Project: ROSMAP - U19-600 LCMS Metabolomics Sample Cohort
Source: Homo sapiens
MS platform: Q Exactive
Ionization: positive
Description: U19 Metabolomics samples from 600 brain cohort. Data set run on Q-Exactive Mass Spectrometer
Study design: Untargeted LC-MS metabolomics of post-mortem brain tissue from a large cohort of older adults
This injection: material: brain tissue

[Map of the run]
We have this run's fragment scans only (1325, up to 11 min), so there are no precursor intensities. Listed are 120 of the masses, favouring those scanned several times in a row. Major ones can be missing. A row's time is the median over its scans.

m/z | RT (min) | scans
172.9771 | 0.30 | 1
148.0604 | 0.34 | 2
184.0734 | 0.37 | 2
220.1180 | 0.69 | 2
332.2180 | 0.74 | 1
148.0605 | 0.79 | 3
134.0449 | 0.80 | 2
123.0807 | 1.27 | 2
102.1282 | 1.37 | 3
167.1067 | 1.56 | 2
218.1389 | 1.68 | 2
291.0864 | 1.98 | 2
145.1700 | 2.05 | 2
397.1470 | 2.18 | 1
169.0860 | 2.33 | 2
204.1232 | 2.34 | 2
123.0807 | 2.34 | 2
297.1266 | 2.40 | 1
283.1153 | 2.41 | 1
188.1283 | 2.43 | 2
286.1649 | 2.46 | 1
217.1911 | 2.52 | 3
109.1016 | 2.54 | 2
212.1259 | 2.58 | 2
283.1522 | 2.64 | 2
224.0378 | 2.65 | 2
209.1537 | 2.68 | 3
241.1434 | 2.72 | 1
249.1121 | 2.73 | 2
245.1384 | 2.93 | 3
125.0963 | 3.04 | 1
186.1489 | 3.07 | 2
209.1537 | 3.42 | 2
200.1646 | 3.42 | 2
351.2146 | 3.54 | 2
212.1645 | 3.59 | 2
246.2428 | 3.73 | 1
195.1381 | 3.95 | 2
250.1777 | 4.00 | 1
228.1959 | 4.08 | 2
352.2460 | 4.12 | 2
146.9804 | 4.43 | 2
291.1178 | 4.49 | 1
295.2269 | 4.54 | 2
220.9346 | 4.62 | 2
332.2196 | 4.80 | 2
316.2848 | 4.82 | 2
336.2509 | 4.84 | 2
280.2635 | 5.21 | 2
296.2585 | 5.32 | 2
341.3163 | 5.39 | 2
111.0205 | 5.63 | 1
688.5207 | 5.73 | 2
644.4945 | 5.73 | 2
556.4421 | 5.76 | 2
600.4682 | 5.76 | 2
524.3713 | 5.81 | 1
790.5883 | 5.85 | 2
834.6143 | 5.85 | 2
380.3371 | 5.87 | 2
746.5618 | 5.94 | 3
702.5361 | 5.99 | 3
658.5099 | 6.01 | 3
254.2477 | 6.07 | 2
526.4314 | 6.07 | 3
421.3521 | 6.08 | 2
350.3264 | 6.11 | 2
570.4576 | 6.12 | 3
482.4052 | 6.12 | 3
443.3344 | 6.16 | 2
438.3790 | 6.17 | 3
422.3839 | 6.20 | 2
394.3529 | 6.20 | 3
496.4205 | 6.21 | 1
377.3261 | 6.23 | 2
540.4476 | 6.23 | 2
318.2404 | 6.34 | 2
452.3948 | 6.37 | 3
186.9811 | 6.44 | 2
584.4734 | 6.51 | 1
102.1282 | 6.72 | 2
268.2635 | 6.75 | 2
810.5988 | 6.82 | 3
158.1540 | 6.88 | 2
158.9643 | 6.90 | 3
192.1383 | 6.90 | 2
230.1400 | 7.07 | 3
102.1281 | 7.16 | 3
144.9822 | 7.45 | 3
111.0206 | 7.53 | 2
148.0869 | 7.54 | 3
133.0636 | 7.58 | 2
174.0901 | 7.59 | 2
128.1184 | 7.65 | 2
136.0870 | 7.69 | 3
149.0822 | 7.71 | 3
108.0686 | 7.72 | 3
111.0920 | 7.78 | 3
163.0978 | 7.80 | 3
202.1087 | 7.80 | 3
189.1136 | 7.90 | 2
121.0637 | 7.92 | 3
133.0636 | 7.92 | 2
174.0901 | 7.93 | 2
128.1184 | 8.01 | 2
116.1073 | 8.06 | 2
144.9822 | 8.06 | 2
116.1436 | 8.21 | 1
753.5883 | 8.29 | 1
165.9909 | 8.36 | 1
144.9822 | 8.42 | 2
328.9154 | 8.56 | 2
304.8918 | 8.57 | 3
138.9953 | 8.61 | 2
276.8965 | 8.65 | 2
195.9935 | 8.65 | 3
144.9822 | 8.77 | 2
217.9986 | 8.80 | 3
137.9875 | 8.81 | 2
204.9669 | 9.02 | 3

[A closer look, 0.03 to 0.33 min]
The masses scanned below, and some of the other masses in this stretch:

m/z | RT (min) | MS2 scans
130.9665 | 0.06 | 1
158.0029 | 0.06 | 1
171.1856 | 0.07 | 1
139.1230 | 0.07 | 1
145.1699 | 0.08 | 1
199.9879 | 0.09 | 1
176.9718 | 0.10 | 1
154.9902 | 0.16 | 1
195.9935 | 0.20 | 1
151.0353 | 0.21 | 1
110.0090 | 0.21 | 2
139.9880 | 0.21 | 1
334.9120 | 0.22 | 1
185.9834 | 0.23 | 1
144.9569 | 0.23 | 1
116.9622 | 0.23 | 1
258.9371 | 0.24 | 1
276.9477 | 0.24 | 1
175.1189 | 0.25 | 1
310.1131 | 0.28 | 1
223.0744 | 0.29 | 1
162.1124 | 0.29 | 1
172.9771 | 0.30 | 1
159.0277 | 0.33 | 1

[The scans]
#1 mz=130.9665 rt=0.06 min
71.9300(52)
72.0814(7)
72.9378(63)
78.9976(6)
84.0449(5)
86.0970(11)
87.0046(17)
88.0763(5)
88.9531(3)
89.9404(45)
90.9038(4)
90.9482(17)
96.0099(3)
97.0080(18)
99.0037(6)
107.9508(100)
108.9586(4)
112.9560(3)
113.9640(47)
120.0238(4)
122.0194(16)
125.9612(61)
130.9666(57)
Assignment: Likely iron adduct ion: FeC2H5NO2+.

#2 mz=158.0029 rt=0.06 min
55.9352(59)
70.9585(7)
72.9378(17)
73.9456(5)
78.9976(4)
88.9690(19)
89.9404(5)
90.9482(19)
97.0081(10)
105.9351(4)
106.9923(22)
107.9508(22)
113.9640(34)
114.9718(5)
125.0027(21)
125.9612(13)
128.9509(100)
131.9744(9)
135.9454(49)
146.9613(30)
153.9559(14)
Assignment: Reads as inorganic or metal-containing ion.

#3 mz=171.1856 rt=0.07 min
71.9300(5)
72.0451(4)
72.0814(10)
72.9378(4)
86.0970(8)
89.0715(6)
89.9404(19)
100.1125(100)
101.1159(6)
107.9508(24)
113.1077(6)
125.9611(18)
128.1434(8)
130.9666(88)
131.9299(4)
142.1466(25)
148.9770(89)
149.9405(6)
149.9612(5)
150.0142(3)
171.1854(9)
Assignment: Composition C10H23N2+; not identified further. A better scan would help confirm this. Much of the strong signal is not assigned to this ion.

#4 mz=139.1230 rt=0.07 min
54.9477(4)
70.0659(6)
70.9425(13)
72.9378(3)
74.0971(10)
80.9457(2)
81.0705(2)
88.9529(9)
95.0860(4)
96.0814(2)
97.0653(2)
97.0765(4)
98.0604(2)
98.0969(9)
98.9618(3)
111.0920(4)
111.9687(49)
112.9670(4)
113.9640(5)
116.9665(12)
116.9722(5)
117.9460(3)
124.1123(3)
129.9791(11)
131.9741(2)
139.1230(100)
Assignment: Tentative composition C8H15N2+. Another ion of the same compound would help confirm this.

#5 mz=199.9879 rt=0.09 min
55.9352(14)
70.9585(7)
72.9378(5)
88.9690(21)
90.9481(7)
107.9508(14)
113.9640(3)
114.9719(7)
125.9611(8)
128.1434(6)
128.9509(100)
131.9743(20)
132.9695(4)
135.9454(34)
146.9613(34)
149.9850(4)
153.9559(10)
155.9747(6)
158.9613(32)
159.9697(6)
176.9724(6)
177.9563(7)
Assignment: Reads as inorganic or metal-containing ion.

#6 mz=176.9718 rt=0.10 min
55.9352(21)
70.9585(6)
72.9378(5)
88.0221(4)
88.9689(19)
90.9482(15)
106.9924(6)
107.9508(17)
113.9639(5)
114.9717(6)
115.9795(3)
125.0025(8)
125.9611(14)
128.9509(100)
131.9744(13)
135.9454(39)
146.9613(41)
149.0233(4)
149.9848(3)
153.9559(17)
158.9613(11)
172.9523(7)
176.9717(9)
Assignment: Reads as inorganic or metal-containing ion.

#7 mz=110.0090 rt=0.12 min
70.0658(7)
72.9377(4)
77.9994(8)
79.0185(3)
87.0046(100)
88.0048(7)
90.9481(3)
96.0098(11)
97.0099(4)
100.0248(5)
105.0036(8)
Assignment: Likely magnesium adduct ion: MgC3H4NO2+.

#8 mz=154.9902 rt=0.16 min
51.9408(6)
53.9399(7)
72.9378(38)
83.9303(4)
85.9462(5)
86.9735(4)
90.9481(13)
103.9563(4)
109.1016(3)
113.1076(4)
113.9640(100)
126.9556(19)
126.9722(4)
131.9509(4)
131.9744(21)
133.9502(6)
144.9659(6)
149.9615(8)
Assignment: Reads as inorganic or metal-containing ion.

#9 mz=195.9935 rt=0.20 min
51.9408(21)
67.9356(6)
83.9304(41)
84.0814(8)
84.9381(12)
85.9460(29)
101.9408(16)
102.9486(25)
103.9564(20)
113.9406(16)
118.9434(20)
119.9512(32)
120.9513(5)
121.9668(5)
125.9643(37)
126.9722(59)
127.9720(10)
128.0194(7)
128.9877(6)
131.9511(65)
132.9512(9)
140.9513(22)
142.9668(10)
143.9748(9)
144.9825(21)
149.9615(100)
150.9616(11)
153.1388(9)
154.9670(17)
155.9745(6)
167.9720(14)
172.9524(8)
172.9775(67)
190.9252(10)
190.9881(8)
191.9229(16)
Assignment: Reads as inorganic or metal-containing ion.

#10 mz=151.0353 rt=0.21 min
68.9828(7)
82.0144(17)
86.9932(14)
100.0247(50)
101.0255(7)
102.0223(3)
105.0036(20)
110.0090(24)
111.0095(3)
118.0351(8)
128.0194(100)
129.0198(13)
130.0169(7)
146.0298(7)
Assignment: Likely magnesium adduct ion: MgC5H7N2O2+.

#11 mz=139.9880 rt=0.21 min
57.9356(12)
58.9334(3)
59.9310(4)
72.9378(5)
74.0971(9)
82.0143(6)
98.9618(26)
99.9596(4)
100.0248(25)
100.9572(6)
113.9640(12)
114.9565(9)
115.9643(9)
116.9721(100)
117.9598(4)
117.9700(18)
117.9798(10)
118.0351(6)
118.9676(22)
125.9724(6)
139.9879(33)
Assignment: Reads as inorganic or metal-containing ion.

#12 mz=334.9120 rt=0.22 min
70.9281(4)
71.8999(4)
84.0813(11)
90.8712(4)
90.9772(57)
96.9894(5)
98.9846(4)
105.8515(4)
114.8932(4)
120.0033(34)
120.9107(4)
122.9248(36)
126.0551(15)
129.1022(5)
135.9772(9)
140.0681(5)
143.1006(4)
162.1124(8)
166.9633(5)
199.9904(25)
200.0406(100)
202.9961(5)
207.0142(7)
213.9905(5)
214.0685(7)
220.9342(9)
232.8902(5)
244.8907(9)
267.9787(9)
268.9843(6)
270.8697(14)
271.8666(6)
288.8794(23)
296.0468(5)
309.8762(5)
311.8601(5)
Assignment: Reads as inorganic or metal-containing ion. A better scan would help confirm this.

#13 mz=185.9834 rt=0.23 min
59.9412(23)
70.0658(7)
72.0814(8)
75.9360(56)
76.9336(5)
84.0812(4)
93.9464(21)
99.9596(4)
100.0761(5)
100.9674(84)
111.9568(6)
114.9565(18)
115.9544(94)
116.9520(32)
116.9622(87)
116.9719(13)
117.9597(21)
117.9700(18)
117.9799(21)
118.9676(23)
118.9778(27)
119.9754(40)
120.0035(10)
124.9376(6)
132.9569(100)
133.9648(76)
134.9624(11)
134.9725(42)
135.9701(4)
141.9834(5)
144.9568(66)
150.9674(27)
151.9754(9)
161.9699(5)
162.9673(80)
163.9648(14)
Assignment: Reads as inorganic or metal-containing ion.

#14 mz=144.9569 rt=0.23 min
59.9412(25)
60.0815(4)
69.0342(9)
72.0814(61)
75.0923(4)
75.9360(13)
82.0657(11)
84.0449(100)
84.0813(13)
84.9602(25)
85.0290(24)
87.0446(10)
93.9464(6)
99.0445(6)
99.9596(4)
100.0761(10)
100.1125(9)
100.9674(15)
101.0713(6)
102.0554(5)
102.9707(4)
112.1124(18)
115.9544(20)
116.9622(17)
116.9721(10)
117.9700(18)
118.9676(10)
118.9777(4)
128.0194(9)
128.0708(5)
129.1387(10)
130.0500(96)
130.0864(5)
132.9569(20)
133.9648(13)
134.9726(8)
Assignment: Reads as inorganic or metal-containing ion. A better scan would help confirm this.

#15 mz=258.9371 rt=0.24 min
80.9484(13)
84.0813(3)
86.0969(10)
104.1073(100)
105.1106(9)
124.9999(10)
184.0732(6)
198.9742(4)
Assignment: Not annotated.

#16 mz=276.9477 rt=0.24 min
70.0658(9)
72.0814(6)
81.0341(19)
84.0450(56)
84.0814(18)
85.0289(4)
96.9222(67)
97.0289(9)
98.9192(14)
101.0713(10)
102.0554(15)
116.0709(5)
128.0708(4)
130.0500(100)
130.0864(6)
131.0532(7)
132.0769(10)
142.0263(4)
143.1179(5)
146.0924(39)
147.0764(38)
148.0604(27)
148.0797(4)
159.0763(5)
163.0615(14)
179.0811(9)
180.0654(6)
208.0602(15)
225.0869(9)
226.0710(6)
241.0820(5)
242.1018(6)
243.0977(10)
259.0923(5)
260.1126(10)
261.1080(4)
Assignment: Low-mass fragments fit 72.0814 C4H10N+.

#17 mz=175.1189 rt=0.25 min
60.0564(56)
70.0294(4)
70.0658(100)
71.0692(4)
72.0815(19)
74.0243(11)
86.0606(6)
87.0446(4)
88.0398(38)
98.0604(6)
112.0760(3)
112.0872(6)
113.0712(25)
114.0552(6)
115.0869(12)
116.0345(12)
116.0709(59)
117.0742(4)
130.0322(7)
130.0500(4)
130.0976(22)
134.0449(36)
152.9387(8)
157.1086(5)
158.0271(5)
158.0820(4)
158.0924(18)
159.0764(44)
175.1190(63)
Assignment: [M+H]+ of C6H14N4O2, probably Arginine, NC(N)=NCCCC(N)C(=O)O. Class: Carboxylic acids and derivatives.
Chance of each structure for C6H14N4O2 [M+H]+: Arginine, NC(N)=NCCCC(N)C(=O)O 0.89; not listed 0.11
Fragment ions: 175.1190: precursor; 158.0924: C6H12N3O2+ (NH3 lost); 157.1086: C6H13N4O+ (H2O lost); 130.0976: C5H12N3O+ (CH3NO lost); 116.0709: C5H10NO2+ (*CCCC(N)C(=O)O); 115.0869: C5H11N2O+ (CH4N2O lost); 114.0552: C5H8NO2+ (CH7N3 lost); 113.0712: C5H9N2O+ (CH6N2O lost); 112.0872: C5H10N3+ (CH5NO2 lost); 98.0604: C5H8NO+ (CH7N3O lost); 88.0398: C3H6NO2+ (C3H9N3 lost); 86.0606: C4H8NO+ (C2H7N3O lost); 74.0243: C2H4NO2+ (C4H11N3 lost); 72.0815: C4H10N+ (C2H5N3O2 lost); 70.0658: C4H8N+ (C2H7N3O2 lost); 70.0294: C3H4NO+ (C3H11N3O lost)

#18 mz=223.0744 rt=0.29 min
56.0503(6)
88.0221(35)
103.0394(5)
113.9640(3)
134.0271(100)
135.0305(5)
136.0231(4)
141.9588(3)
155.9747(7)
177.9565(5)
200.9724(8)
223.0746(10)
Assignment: [M+H]+ of C7H14N2O4S, probably Cystathionine, NC(CCSCC(N)C(=O)O)C(=O)O. Class: Carboxylic acids and derivatives.
Chance of each structure for C7H14N2O4S [M+H]+: Cystathionine, NC(CCSCC(N)C(=O)O)C(=O)O 0.74; not listed 0.26
Fragment ions: 223.0746: precursor; 134.0271: C4H8NO2S+ (C3H7NO2 lost); 103.0394: C4H7O3+ (C3H8N2OS lost); 88.0221: C3H6NS+ (C4H9NO4 lost); 56.0503: C3H6N+ (C4H9NO4S lost)

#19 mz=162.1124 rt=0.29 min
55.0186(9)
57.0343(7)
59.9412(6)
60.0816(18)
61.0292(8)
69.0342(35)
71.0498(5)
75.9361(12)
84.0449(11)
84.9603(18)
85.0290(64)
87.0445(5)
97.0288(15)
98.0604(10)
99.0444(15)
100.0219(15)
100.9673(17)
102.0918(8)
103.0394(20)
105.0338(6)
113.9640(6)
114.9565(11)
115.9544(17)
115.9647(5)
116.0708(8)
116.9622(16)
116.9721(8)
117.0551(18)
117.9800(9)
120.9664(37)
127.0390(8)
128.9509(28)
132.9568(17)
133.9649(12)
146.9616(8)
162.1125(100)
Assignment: Composition C7H16NO3+; not identified further. A better scan would help confirm this.

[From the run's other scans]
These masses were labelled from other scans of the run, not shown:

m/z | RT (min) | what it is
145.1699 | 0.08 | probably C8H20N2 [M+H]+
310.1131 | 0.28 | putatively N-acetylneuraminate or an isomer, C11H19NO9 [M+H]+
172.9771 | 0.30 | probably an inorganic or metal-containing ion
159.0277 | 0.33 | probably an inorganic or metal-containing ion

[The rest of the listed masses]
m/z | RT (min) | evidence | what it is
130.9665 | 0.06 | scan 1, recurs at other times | probably an iron adduct ion (perhaps background, or a peak's tail)
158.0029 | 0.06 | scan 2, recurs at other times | probably an inorganic or metal-containing ion (perhaps background, or a peak's tail)
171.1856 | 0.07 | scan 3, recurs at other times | probably C10H23N2+ (the spectrum may be mixed) (perhaps background, or a peak's tail)
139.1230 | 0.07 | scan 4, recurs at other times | tentatively C8H15N2+ (perhaps background, or a peak's tail)
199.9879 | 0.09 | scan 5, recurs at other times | probably an inorganic or metal-containing ion (perhaps background, or a peak's tail)
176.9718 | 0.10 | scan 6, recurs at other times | probably an inorganic or metal-containing ion (perhaps background, or a peak's tail)
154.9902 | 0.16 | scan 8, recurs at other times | probably an inorganic or metal-containing ion (perhaps background, or a peak's tail)
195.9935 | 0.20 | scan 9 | probably an inorganic or metal-containing ion
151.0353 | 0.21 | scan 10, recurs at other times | probably a magnesium adduct ion (perhaps background, or a peak's tail)
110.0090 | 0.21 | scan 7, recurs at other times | probably a magnesium adduct ion (perhaps background, or a peak's tail)
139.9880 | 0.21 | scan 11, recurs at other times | probably an inorganic or metal-containing ion (perhaps background, or a peak's tail)
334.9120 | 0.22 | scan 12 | probably an inorganic or metal-containing ion
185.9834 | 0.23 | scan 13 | probably an inorganic or metal-containing ion
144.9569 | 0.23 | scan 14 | probably an inorganic or metal-containing ion
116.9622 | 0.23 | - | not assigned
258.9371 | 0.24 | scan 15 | not assigned
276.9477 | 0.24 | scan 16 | not assigned
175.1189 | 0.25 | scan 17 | likely Arginine, C6H14N4O2 [M+H]+
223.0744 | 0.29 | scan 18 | likely Cystathionine, C7H14N2O4S [M+H]+
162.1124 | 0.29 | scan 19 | probably C7H16NO3+